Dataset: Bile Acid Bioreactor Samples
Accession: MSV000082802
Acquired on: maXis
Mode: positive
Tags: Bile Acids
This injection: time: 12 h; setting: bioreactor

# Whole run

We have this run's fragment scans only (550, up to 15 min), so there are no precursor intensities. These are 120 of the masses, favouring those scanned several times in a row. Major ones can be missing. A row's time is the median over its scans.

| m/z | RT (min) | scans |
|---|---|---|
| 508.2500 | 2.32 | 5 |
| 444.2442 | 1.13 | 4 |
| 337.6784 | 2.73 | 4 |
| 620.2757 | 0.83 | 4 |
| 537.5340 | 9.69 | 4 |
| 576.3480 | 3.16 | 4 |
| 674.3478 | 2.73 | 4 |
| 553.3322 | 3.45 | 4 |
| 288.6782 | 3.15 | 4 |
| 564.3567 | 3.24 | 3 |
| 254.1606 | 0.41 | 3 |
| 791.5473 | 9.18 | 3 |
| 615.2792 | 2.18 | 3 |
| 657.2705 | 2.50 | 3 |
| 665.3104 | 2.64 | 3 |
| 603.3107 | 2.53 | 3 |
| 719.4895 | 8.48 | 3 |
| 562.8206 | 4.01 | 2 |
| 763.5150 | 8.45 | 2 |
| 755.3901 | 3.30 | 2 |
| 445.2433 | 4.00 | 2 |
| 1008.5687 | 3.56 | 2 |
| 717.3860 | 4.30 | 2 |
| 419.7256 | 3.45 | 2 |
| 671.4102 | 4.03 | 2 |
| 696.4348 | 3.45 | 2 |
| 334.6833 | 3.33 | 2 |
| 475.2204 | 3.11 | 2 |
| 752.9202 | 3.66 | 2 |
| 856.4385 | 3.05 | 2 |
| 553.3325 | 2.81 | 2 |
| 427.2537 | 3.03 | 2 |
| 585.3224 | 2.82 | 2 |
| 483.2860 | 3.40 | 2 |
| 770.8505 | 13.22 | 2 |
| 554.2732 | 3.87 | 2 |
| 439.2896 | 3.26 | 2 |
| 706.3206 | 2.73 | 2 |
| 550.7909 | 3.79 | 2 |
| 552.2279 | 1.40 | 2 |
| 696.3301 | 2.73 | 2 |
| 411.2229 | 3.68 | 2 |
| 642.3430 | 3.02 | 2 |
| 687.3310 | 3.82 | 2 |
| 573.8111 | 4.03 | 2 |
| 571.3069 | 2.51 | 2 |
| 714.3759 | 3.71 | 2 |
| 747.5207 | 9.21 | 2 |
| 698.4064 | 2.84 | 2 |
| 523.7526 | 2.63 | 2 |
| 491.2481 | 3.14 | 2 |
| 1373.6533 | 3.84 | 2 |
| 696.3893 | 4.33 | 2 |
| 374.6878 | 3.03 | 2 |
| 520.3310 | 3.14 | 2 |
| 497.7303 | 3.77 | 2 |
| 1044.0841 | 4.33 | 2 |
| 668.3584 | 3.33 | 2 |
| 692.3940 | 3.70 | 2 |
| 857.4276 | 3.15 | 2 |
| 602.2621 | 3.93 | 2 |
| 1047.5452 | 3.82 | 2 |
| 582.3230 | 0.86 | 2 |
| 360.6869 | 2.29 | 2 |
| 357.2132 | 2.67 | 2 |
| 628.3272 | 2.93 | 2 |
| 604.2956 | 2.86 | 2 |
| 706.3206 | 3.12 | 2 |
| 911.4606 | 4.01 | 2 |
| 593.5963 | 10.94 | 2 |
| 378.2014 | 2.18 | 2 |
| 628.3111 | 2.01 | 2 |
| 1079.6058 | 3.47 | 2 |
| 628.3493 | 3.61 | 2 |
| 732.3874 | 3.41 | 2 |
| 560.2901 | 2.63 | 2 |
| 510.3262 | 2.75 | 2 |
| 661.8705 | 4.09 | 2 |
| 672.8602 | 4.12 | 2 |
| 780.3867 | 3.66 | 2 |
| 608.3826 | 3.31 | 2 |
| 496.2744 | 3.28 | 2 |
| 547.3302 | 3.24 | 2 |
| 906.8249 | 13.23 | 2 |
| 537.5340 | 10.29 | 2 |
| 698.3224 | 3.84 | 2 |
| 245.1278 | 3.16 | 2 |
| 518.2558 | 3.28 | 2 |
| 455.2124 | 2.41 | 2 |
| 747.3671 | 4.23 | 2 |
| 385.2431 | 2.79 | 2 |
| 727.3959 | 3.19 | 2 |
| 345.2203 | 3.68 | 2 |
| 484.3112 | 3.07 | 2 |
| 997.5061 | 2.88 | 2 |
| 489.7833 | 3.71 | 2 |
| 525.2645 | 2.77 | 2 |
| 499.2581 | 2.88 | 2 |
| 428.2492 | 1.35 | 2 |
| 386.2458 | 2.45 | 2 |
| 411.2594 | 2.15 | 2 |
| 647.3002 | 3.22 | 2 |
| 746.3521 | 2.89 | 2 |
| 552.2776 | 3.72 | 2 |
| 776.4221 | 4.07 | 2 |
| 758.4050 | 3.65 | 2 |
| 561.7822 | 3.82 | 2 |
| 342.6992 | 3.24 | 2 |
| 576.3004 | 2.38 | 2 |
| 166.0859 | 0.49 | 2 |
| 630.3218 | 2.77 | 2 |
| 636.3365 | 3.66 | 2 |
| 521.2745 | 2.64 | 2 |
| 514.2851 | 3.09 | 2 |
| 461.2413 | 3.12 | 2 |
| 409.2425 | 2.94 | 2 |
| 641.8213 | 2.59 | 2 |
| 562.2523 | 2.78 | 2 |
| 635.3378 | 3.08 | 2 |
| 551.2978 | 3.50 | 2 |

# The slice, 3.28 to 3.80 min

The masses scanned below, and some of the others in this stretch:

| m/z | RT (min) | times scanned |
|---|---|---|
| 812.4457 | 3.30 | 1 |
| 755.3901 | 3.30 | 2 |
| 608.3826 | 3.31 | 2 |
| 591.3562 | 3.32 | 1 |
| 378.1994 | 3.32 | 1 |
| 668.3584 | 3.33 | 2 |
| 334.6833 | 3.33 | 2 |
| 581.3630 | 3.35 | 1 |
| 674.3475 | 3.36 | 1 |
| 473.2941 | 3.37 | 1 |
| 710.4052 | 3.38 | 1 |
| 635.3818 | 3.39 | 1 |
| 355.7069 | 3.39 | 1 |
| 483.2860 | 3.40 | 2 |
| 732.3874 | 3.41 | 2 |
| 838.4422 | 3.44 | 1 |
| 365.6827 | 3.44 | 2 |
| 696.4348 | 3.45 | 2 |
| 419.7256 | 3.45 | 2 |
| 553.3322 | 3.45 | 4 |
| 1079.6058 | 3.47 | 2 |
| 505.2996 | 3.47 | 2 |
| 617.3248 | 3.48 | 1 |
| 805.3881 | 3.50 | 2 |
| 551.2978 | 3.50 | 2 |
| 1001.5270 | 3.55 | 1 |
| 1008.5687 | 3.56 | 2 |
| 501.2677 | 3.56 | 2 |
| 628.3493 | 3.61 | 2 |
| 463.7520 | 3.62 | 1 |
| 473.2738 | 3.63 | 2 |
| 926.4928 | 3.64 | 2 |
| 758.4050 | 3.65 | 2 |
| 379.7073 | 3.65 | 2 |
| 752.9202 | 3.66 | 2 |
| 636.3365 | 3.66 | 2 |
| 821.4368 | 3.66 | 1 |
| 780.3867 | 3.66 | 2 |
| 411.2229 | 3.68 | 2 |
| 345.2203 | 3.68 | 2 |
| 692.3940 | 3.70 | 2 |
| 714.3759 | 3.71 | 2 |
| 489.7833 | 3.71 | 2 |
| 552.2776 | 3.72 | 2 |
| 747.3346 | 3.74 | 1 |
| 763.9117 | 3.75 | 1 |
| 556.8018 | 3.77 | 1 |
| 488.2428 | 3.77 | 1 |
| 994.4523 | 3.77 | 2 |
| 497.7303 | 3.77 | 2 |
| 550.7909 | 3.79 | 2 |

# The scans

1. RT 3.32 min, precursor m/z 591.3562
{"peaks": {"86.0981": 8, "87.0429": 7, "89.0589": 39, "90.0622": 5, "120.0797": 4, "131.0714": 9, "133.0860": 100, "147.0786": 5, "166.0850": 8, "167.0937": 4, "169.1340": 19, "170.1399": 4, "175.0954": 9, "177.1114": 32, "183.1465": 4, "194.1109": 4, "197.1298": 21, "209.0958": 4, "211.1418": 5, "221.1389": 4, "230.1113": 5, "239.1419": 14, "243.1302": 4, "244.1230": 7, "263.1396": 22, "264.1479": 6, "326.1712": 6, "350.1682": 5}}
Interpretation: [M+H]+ of C26H54O14, probably HO-PEG13-OH, OCCOCCOCCOCCOCCOCCOCCOCCOCCOCCOCCOCCOCCO. Estimated probability 0.83.
Peaks: 87.0429 = C4H7O2+ | 89.0589 = C4H9O2+ from *CCOCCO | 131.0714 = C6H11O3+ | 133.0860 = C6H13O3+ from *CCOCCOCCO | 147.0786 = C10H11O+ | 175.0954 = C8H15O4+ | 177.1114 = C8H17O4+ from *CCOCCOCCOCCO | 209.0958 = C15H13O+ | 239.1419 = C17H19O+
Possible structures for C26H54O14 [M+H]+ (probability): 0.83 HO-PEG13-OH, OCCOCCOCCOCCOCCOCCOCCOCCOCCOCCOCCOCCOCCO | 0.17 something else

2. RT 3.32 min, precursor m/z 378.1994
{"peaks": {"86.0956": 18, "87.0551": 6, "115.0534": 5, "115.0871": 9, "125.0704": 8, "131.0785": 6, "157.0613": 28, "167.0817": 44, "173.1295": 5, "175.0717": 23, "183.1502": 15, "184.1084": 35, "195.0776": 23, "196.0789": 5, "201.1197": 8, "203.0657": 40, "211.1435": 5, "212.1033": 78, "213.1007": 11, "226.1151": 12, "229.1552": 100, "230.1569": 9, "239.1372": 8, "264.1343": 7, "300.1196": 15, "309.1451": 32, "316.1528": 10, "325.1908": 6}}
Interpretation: Small ions: 115.0871 C5H11N2O+, 87.0551 C3H7N2O+, 86.0956 C5H12N+. No formula scored well. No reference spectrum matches.

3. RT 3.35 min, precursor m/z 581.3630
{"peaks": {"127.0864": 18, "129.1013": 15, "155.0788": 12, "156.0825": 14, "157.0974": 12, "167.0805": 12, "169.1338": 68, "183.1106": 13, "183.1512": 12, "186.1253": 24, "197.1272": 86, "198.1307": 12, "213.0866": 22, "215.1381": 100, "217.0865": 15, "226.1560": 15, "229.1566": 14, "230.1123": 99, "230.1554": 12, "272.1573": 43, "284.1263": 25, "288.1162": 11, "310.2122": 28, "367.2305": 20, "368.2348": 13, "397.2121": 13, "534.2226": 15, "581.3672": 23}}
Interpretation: Tentatively CC(C)CC(NC(=O)C(NC(=O)C1CCCN1)C(C)C)C(=O)NCC(=O)N1CCCC1C(=O)NC(C(=O)O)C(C)C or a related isomer (C28H48N6O7, [M+H]+). Estimated probability 0.51.
Peaks: 127.0864 = C6H11N2O+ | 129.1013 = C6H13N2O+ | 156.0825 = C11H10N+ | 157.0974 = C7H13N2O2+ | 167.0805 = C8H11N2O2+ | 169.1338 = C9H17N2O+ | 183.1512 = C10H19N2O+ | 197.1272 = C10H17N2O2+ | 215.1381 = C10H19N2O3+ | 226.1560 = C11H20N3O2+ | 230.1123 = C9H16N3O4+ | 230.1554 = C15H20NO+ | 310.2122 = C16H28N3O3+ | 397.2121 = C18H29N4O6+ loss of C10H20N2O | 581.3672 = C28H49N6O7+ precursor
Possible structures for C28H48N6O7 [M+H]+ (probability): 0.41 CC(C)CC(NC(=O)C(NC(=O)C1CCCN1)C(C)C)C(=O)NCC(=O)N1CCCC1C(=O)NC(C(=O)O)C(C)C | 0.59 something else

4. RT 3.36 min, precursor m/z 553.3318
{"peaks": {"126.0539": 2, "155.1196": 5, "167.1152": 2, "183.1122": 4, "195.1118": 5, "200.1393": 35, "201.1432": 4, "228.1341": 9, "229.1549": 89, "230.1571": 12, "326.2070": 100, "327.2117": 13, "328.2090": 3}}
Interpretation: Tentatively CCC(C)C(NC(=O)C(N)CC(N)=O)C(=O)N1CCCC1C(=O)N1CCCC1C(=O)NC(CC(C)C)C(=O)O or a related isomer (C26H44N6O7, [M+H]+). Estimated probability 0.53.
Peaks: 155.1196 = C8H15N2O+ | 183.1122 = C9H15N2O2+ | 195.1118 = C10H15N2O2+ | 200.1393 = C9H18N3O2+ | 228.1341 = C10H18N3O3+ | 229.1549 = C11H21N2O3+

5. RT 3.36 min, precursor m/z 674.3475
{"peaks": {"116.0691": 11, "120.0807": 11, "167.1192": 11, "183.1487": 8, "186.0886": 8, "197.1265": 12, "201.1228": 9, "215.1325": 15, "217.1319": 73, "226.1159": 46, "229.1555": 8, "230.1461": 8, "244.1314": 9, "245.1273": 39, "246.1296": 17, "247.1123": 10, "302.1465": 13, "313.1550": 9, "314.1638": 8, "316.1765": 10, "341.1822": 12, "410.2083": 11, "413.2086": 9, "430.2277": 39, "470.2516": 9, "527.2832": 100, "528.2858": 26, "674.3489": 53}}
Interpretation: Tentatively CC(C)C(NC(=O)C(CO)NC(=O)C(CCC(N)=O)NC(=O)C1CCCN1C(=O)C1CCCN1C(=O)C(N)Cc1ccccc1)C(=O)O or a related isomer (C32H47N7O9, [M+H]+). This scan alone may not settle the call. Estimated probability 0.65.
Peaks: 120.0807 = C8H10N+ | 167.1192 = C9H15N2O+ | 183.1487 = C10H19N2O+ | 201.1228 = C9H17N2O3+ | 229.1555 = C11H21N2O3+ | 245.1273 = C14H17N2O2+ | 413.2086 = C23H29N2O5+ | 674.3489 = C32H48N7O9+ precursor

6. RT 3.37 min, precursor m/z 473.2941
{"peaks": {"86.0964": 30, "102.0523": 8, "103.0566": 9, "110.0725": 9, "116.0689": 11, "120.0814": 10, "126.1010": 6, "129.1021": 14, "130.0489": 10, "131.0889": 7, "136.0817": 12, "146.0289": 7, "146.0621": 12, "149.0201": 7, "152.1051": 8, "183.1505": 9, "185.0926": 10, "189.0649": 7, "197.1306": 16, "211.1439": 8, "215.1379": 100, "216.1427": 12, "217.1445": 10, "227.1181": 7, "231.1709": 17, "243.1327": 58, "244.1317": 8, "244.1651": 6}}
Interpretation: Ion C22H41N4O7+, likely [M+H]+ of C22H40N4O7; structure open. This scan alone may not settle the call. Estimated probability 0.87.
Peaks: 86.0964 = C5H12N+ | 120.0814 = C8H10N+ | 126.1010 = C6H12N3+ | 129.1021 = C6H13N2O+ | 130.0489 = C5H8NO3+ | 149.0201 = C3H5N2O5+ | 183.1505 = C10H19N2O+ | 185.0926 = C8H13N2O3+ | 189.0649 = C10H9N2O2+ | 211.1439 = C11H19N2O2+ | 215.1379 = C10H19N2O3+ | 227.1181 = C14H15N2O+ | 231.1709 = C11H23N2O3+ | 244.1651 = C11H22N3O3+

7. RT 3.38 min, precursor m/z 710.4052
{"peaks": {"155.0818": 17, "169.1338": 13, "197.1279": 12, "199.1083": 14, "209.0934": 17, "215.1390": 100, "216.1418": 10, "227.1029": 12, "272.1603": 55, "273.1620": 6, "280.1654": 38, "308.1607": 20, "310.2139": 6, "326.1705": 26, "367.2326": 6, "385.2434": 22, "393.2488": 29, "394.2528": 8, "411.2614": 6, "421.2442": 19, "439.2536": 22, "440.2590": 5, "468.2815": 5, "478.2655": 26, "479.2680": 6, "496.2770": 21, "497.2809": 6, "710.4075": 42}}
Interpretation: Tentatively CC(C)CC(NC(=O)C(NC(=O)C1CCCN1C(=O)C(N)CCC(=O)O)C(C)C)C(=O)NCC(=O)N1CCCC1C(=O)NC(C(=O)O)C(C)C or a related isomer (C33H55N7O10, [M+H]+). Estimated probability 0.66. Class: Polypeptides.
Peaks: 155.0818 = C7H11N2O2+ | 169.1338 = C9H17N2O+ | 197.1279 = C10H17N2O2+ | 199.1083 = C9H15N2O3+ | 209.0934 = C10H13N2O3+ | 215.1390 = C10H19N2O3+ | 280.1654 = C14H22N3O3+ | 710.4075 = C33H56N7O10+ precursor

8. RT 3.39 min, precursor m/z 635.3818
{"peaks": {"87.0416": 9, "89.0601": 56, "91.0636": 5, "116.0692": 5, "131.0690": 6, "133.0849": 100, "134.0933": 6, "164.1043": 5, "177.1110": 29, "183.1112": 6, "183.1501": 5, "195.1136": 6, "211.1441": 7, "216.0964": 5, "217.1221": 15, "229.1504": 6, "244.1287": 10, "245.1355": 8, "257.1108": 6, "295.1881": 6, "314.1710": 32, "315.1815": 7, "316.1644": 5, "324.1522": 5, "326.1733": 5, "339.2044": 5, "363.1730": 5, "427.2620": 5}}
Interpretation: [M+H]+ of C28H58O15, probably HO-PEG14-OH, OCCOCCOCCOCCOCCOCCOCCOCCOCCOCCOCCOCCOCCOCCO. Estimated probability 0.83. Class: Organooxygen compounds.
Peaks: 89.0601 = C4H9O2+ from *CCOCCO | 131.0690 = C6H11O3+ | 133.0849 = C6H13O3+ from *CCOCCOCCO | 177.1110 = C8H17O4+ from *CCOCCOCCOCCO | 217.1221 = C14H17O2+ | 245.1355 = C12H21O5+ | 295.1881 = C17H27O4+ | 315.1815 = C16H27O6+ | 339.2044 = C15H31O8+ from *COCCOCCOCCOCCOCCOCCOCCO
Possible structures for C28H58O15 [M+H]+ (probability): 0.83 HO-PEG14-OH, OCCOCCOCCOCCOCCOCCOCCOCCOCCOCCOCCOCCOCCOCCO | 0.17 something else

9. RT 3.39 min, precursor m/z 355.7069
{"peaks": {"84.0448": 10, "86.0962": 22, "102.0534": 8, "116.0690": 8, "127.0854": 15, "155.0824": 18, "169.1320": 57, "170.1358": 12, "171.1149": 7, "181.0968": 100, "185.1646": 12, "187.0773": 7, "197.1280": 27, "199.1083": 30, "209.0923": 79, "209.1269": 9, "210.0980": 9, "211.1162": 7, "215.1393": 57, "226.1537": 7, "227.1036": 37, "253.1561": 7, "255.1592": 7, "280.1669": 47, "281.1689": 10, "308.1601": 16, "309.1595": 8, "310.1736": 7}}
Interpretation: Small ions: 116.0690 C5H10NO2+, 102.0534 C4H8NO2+, 86.0962 C5H12N+. No formula scored well. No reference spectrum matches.

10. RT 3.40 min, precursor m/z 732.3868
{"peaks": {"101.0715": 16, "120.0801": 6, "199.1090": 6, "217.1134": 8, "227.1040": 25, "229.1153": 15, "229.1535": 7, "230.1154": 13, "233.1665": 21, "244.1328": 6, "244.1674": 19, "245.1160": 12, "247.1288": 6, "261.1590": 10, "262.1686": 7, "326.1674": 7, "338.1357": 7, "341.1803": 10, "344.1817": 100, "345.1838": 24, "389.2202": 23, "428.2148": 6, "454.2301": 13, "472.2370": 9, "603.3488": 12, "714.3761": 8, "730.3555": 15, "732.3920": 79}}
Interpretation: Comes out with scan 7, and the two masses fit one molecule, C33H55N7O10, as [M+H]+ there and [M+Na]+ here. Without that clue: Ion C35H54N7O10+, likely [M+H]+ of C35H53N7O10; structure open. This scan alone may not settle the call. Estimated probability 0.81.
Peaks: 101.0715 = C4H9N2O+ | 120.0801 = C8H10N+ | 199.1090 = C9H15N2O3+ | 229.1153 = C5H17N4O6+ | 229.1535 = C11H21N2O3+ | 233.1665 = C14H21N2O+ | 261.1590 = C15H21N2O2+ | 262.1686 = C13H20N5O+ | 603.3488 = C30H47N6O7+ loss of C5H7NO3 | 714.3761 = C35H52N7O9+ loss of H2O | 732.3920 = C35H54N7O10+ precursor

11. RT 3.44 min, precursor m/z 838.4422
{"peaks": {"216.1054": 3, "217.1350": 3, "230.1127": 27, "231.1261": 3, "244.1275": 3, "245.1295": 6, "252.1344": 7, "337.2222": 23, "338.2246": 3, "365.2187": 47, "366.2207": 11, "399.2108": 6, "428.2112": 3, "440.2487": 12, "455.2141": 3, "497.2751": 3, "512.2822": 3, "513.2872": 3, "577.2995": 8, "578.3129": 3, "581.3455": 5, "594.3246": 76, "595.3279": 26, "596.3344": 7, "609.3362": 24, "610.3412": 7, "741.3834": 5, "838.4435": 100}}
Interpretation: Tentatively CCC(C)C(NC(=O)C1CCCN1C(=O)CNC(=O)C1CCCN1C(=O)C(Cc1ccccc1)NC(=O)C1CCCN1)C(=O)N1CCCC1C(=O)NC(CC(N)=O)C(=O)O or a related isomer (C41H59N9O10, [M+H]+). Estimated probability 0.50. Class: Peptidomimetics.
Peaks: 741.3834 = C37H53N6O10+ loss of C4H7N3 | 838.4435 = C41H60N9O10+ precursor

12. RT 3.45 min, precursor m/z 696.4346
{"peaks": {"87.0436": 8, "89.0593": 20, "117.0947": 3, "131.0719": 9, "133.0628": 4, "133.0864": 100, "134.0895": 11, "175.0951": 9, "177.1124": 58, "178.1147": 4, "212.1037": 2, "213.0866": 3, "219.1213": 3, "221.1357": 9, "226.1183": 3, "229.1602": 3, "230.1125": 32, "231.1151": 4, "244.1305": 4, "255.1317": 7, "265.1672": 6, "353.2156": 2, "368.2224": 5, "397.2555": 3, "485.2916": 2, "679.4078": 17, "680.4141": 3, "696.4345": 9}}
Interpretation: [M+NH4]+ of C30H62O16, probably HO-PEG15-OH, OCCOCCOCCOCCOCCOCCOCCOCCOCCOCCOCCOCCOCCOCCOCCO. Estimated probability 0.71. Class: Organooxygen compounds.
Peaks: 87.0436 = C4H7O2+ | 89.0593 = C4H9O2+ from *CCOCCO | 131.0719 = C6H11O3+ | 133.0864 = C6H13O3+ from *CCOCCOCCO | 175.0951 = C8H15O4+ | 177.1124 = C8H17O4+ from *CCOCCOCCOCCO | 221.1357 = C10H21O5+ from *CCOCCOCCOCCOCCO | 368.2224 = C23H30NO3+ | 679.4078 = C30H63O16+ loss of NH3 | 696.4345 = C30H66NO16+ precursor
Possible structures for C30H62O16 [M+NH4]+ (probability): 0.71 HO-PEG15-OH, OCCOCCOCCOCCOCCOCCOCCOCCOCCOCCOCCOCCOCCOCCOCCO | 0.29 something else

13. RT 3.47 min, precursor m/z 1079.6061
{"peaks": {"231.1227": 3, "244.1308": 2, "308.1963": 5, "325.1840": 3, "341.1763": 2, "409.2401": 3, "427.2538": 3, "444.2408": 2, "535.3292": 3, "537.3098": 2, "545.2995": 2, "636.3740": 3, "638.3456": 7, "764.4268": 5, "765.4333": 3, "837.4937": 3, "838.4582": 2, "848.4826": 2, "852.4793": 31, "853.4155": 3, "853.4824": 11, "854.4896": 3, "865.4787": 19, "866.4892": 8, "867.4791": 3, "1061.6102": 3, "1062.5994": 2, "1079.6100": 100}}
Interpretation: Tentatively CCC(C)C(NC(=O)C(N)CC(N)=O)C(=O)N1CCCC1C(=O)N1CCCC1C(=O)NC(CC(C)C)C(=O)NC(C(=O)NC(CCC(N)=O)C(=O)NC(C(=O)N1CCCC1C(=O)NC(C(=O)O)C(C)C)C(C)O)C(C)O or a related isomer (C49H82N12O15, [M+H]+). Estimated probability 0.50. Class: Polypeptides.
Peaks: 1061.6102 = C49H81N12O14+ loss of H2O | 1079.6100 = C49H83N12O15+ precursor
Possible structures for C49H82N12O15 [M+H]+ (probability): 0.34 CCC(C)C(NC(=O)C(N)CC(N)=O)C(=O)N1CCCC1C(=O)N1CCCC1C(=O)NC(CC(C)C)C(=O)NC(C(=O)NC(CCC(N)=O)C(=O)NC(C(=O)N1CCCC1C(=O)NC(C(=O)O)C(C)C)C(C)O)C(C)O | 0.03 CC(C)CC(NC(=O)C1CCCN1C(=O)C1CCCN1C(=O)C(CC(C)C)NC(=O)C(N)CC(N)=O)C(=O)NC(C(=O)NC(CCC(N)=O)C(=O)NC(C(=O)N1CCCC1C(=O)NC(C(=O)O)C(C)C)C(C)O)C(C)O (in silico) | 0.63 something else

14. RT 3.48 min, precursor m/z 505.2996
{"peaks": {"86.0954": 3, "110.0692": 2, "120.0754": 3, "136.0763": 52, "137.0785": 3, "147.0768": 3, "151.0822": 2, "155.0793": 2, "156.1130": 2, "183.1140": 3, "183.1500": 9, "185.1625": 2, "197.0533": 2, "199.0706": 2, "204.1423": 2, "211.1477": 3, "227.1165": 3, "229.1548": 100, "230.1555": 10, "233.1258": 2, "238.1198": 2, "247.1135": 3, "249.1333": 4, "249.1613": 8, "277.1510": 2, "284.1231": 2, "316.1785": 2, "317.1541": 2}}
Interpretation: Tentatively CCC(C)C(NC(=O)C1CCCN1C(=O)C(NC(=O)C(N)Cc1ccc(O)cc1)C(C)CC)C(=O)O or a related isomer (C26H40N4O6, [M+H]+). Estimated probability 0.52.
Peaks: 136.0763 = C8H10NO+ | 183.1500 = C10H19N2O+ | 229.1548 = C11H21N2O3+
Possible structures for C26H40N4O6 [M+H]+ (probability): 0.38 CCC(C)C(NC(=O)C1CCCN1C(=O)C(NC(=O)C(N)Cc1ccc(O)cc1)C(C)CC)C(=O)O | 0.03 CCC(C)C(NC(=O)C1CCCN1C(=O)C(CC(C)C)NC(=O)C(N)Cc1ccc(O)cc1)C(=O)O (in silico) | 0.03 CCC(C)C(NC(=O)C(N)Cc1ccc(O)cc1)C(=O)N1CCCC1C(=O)NC(CC(C)C)C(=O)O (in silico) | 0.56 something else

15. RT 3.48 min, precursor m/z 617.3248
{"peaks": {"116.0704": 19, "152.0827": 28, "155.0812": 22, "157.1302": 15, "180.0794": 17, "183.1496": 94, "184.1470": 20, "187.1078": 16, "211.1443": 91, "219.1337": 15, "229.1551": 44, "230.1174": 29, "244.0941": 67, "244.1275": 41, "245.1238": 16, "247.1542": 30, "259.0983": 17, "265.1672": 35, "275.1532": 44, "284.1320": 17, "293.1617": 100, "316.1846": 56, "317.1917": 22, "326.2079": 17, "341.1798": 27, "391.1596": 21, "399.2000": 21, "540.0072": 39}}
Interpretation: Ion C30H45N6O8+, likely [M+H]+ of C30H44N6O8; structure open. This scan alone may not settle the call. Estimated probability 0.81.
Peaks: 116.0704 = C5H10NO2+ | 152.0827 = C7H10N3O+ | 155.0812 = C7H11N2O2+ | 180.0794 = C13H10N+ | 183.1496 = C10H19N2O+ | 187.1078 = C8H15N2O3+ | 211.1443 = C11H19N2O2+ | 229.1551 = C11H21N2O3+ | 230.1174 = C14H16NO2+ | 245.1238 = C9H17N4O4+
Possible structures for C30H44N6O8 [M+H]+ (probability): 0.07 CCC(C)C(NC(=O)C1CCCN1C(=O)C(Cc1ccccc1)NC(=O)C1CCCN1C(=O)CN)C(=O)NC(CO)C(=O)O (in silico) | 0.03 CC(C)CC(NC(=O)C1CCCN1C(=O)C(Cc1ccccc1)NC(=O)C1CCCN1C(=O)CN)C(=O)NC(CO)C(=O)O (in silico) | 0.90 something else

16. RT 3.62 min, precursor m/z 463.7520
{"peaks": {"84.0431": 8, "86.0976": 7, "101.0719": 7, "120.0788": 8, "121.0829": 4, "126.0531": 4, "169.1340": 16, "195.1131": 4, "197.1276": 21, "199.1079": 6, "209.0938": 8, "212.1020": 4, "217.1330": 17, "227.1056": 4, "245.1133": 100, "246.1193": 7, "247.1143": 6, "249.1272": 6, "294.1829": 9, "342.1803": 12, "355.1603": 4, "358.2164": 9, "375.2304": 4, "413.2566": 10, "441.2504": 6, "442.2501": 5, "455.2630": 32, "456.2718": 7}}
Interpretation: Small ions: 101.0719 C4H9N2O+, 86.0976 C5H12N+. No formula scored well. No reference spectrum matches.

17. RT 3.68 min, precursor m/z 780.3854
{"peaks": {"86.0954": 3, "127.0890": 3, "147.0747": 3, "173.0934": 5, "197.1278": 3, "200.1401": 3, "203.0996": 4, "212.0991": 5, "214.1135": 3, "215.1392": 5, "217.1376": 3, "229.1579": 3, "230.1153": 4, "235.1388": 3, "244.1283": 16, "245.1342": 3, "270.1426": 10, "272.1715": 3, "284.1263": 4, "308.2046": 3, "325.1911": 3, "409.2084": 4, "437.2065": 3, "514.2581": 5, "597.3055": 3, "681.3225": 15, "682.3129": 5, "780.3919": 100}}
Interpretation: Ion C37H55N7NaO10+, likely [M+Na]+ of C37H55N7O10; structure open. This ion alone may not settle the call. Estimated probability 0.74.
Peaks: 86.0954 = C5H12N+ | 780.3919 = C37H55N7NaO10+ precursor

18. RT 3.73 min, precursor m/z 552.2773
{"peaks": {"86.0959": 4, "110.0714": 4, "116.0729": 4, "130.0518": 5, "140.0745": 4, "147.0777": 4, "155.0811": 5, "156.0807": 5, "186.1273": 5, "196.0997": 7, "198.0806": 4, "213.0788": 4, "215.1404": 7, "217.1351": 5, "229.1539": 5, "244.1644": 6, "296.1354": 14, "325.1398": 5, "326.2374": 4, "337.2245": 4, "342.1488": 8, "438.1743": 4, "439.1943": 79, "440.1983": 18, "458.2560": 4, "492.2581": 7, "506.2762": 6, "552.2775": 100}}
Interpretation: Ion C27H39N5NaO6+, likely [M+Na]+ of C27H39N5O6; structure open. Estimated probability 0.93. Class: Polypeptides. This scan alone may not settle the call.
Peaks: 86.0959 = C5H12N+ | 110.0714 = C5H8N3+ | 155.0811 = C7H11N2O2+ | 156.0807 = C11H10N+ | 217.1351 = C13H17N2O+ | 342.1488 = C21H21NNaO2+ | 492.2581 = C25H35N5NaO4+ loss of C2H4O2 | 506.2762 = C26H37N5NaO4+ loss of CH2O2 | 552.2775 = C27H39N5NaO6+ precursor
Possible structures for C27H39N5O6 [M+Na]+ (probability): 0.43 CCC(C)C(NC(=O)C1CCCN1C(=O)C(Cc1ccccc1)NC(=O)C1CCCN1C(=O)CN)C(=O)O | 0.10 CC(C)CC(NC(=O)C1CCCN1C(=O)C(Cc1ccccc1)NC(=O)C1CCCN1C(=O)CN)C(=O)O | 0.47 something else

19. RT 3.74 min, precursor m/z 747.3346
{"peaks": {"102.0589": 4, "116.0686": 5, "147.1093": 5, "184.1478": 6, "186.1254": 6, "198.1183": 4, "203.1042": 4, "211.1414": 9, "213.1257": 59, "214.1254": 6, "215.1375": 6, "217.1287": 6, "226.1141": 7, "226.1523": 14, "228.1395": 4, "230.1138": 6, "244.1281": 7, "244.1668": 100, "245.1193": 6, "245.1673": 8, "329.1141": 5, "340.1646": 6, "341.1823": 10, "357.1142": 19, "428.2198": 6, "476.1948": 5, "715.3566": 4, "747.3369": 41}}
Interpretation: No formula scored well. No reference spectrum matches.

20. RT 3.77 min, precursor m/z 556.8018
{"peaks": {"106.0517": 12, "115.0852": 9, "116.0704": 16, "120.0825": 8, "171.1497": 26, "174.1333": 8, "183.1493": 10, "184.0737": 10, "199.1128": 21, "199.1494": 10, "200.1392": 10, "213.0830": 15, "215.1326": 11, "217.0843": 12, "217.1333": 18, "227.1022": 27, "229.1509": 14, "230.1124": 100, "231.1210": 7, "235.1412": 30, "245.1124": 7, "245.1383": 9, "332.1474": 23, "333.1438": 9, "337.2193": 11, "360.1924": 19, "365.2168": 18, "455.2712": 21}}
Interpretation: Small ions: 116.0704 C5H10NO2+, 115.0852 C5H11N2O+. No formula scored well. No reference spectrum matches.

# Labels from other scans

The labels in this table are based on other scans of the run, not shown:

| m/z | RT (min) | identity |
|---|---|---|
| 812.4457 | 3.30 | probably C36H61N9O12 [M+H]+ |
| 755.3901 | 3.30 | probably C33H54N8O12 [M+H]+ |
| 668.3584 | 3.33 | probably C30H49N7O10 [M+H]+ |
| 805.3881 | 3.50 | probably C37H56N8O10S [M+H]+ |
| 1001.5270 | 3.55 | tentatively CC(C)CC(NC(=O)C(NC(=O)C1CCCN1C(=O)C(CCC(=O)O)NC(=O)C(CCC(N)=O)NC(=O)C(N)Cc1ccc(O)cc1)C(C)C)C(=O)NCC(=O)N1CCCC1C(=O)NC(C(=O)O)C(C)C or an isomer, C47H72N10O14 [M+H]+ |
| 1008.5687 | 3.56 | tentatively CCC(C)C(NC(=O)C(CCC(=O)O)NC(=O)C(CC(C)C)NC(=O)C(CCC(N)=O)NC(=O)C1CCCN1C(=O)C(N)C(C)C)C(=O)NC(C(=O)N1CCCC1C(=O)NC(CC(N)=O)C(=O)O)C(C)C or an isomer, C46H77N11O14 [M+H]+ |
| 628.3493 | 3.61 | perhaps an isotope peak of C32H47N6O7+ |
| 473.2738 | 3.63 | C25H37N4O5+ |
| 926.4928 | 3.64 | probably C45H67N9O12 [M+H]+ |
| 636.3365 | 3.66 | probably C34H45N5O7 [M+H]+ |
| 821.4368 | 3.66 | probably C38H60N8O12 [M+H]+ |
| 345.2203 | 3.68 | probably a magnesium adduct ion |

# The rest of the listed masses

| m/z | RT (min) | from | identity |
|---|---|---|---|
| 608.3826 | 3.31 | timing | probably [M+NH4]+ of the molecule that gives 591.3562 (likely HO-PEG13-OH), usually a lab contaminant |
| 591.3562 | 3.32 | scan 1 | likely HO-PEG13-OH, C26H54O14 [M+H]+, usually a lab contaminant |
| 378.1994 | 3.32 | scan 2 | unassigned |
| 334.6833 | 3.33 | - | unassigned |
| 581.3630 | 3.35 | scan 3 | tentatively CC(C)CC(NC(=O)C(NC(=O)C1CCCN1)C(C)C)C(=O)NCC(=O)N1CCCC1C(=O)NC(C(=O)O)C(C)C or an isomer, C28H48N6O7 [M+H]+ |
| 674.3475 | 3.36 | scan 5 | tentatively CC(C)C(NC(=O)C(CO)NC(=O)C(CCC(N)=O)NC(=O)C1CCCN1C(=O)C1CCCN1C(=O)C(N)Cc1ccccc1)C(=O)O or an isomer, C32H47N7O9 [M+H]+ |
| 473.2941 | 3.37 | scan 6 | probably C22H40N4O7 [M+H]+ |
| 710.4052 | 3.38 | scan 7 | tentatively CC(C)CC(NC(=O)C(NC(=O)C1CCCN1C(=O)C(N)CCC(=O)O)C(C)C)C(=O)NCC(=O)N1CCCC1C(=O)NC(C(=O)O)C(C)C or an isomer, C33H55N7O10 [M+H]+ |
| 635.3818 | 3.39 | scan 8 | likely HO-PEG14-OH, C28H58O15 [M+H]+, usually a lab contaminant |
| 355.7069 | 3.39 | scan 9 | unassigned |
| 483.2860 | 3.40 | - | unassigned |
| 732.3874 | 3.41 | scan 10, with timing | probably C35H53N7O10 [M+H]+, though it may just be [M+Na]+ of the molecule that gives 710.4052 (C33H55N7O10) |
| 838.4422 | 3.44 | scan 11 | tentatively CCC(C)C(NC(=O)C1CCCN1C(=O)CNC(=O)C1CCCN1C(=O)C(Cc1ccccc1)NC(=O)C1CCCN1)C(=O)N1CCCC1C(=O)NC(CC(N)=O)C(=O)O or an isomer, C41H59N9O10 [M+H]+ |
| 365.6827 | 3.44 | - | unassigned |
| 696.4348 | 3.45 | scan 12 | likely HO-PEG15-OH, C30H62O16 [M+NH4]+, usually a lab contaminant |
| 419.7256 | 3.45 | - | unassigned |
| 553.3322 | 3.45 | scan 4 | tentatively CCC(C)C(NC(=O)C(N)CC(N)=O)C(=O)N1CCCC1C(=O)N1CCCC1C(=O)NC(CC(C)C)C(=O)O or an isomer, C26H44N6O7 [M+H]+ |
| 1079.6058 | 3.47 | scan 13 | tentatively CCC(C)C(NC(=O)C(N)CC(N)=O)C(=O)N1CCCC1C(=O)N1CCCC1C(=O)NC(CC(C)C)C(=O)NC(C(=O)NC(CCC(N)=O)C(=O)NC(C(=O)N1CCCC1C(=O)NC(C(=O)O)C(C)C)C(C)O)C(C)O or an isomer, C49H82N12O15 [M+H]+ |
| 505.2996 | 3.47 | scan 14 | tentatively CCC(C)C(NC(=O)C1CCCN1C(=O)C(NC(=O)C(N)Cc1ccc(O)cc1)C(C)CC)C(=O)O or an isomer, C26H40N4O6 [M+H]+ |
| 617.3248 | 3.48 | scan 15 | probably C30H44N6O8 [M+H]+ |
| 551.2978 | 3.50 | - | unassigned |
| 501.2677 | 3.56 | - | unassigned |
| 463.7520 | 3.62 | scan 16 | unassigned |
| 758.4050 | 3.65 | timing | probably [M+H]+ of the molecule that gives 780.3867 (C37H55N7O10) |
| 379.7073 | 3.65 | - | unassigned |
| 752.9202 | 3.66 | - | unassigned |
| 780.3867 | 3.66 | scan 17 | probably C37H55N7O10 [M+Na]+ |
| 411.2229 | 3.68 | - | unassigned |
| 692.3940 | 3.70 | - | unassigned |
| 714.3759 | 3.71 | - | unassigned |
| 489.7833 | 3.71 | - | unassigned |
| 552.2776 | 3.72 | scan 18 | probably C27H39N5O6 [M+Na]+ |
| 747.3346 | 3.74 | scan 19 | unassigned |
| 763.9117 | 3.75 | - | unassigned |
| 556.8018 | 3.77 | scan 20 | unassigned |
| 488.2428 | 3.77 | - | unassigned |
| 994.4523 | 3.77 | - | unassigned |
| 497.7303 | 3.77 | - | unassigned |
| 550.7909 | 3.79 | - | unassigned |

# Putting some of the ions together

- At 3.32 min, 2 masses probably come from one molecule, likely HO-PEG13-OH (C26H54O14), usually a lab contaminant: 591.3562 [M+H]+ and 608.3826 [M+NH4]+.
- At 3.66 min, 2 masses probably come from one molecule, C37H55N7O10: 780.3867 [M+Na]+ and 758.4050 [M+H]+.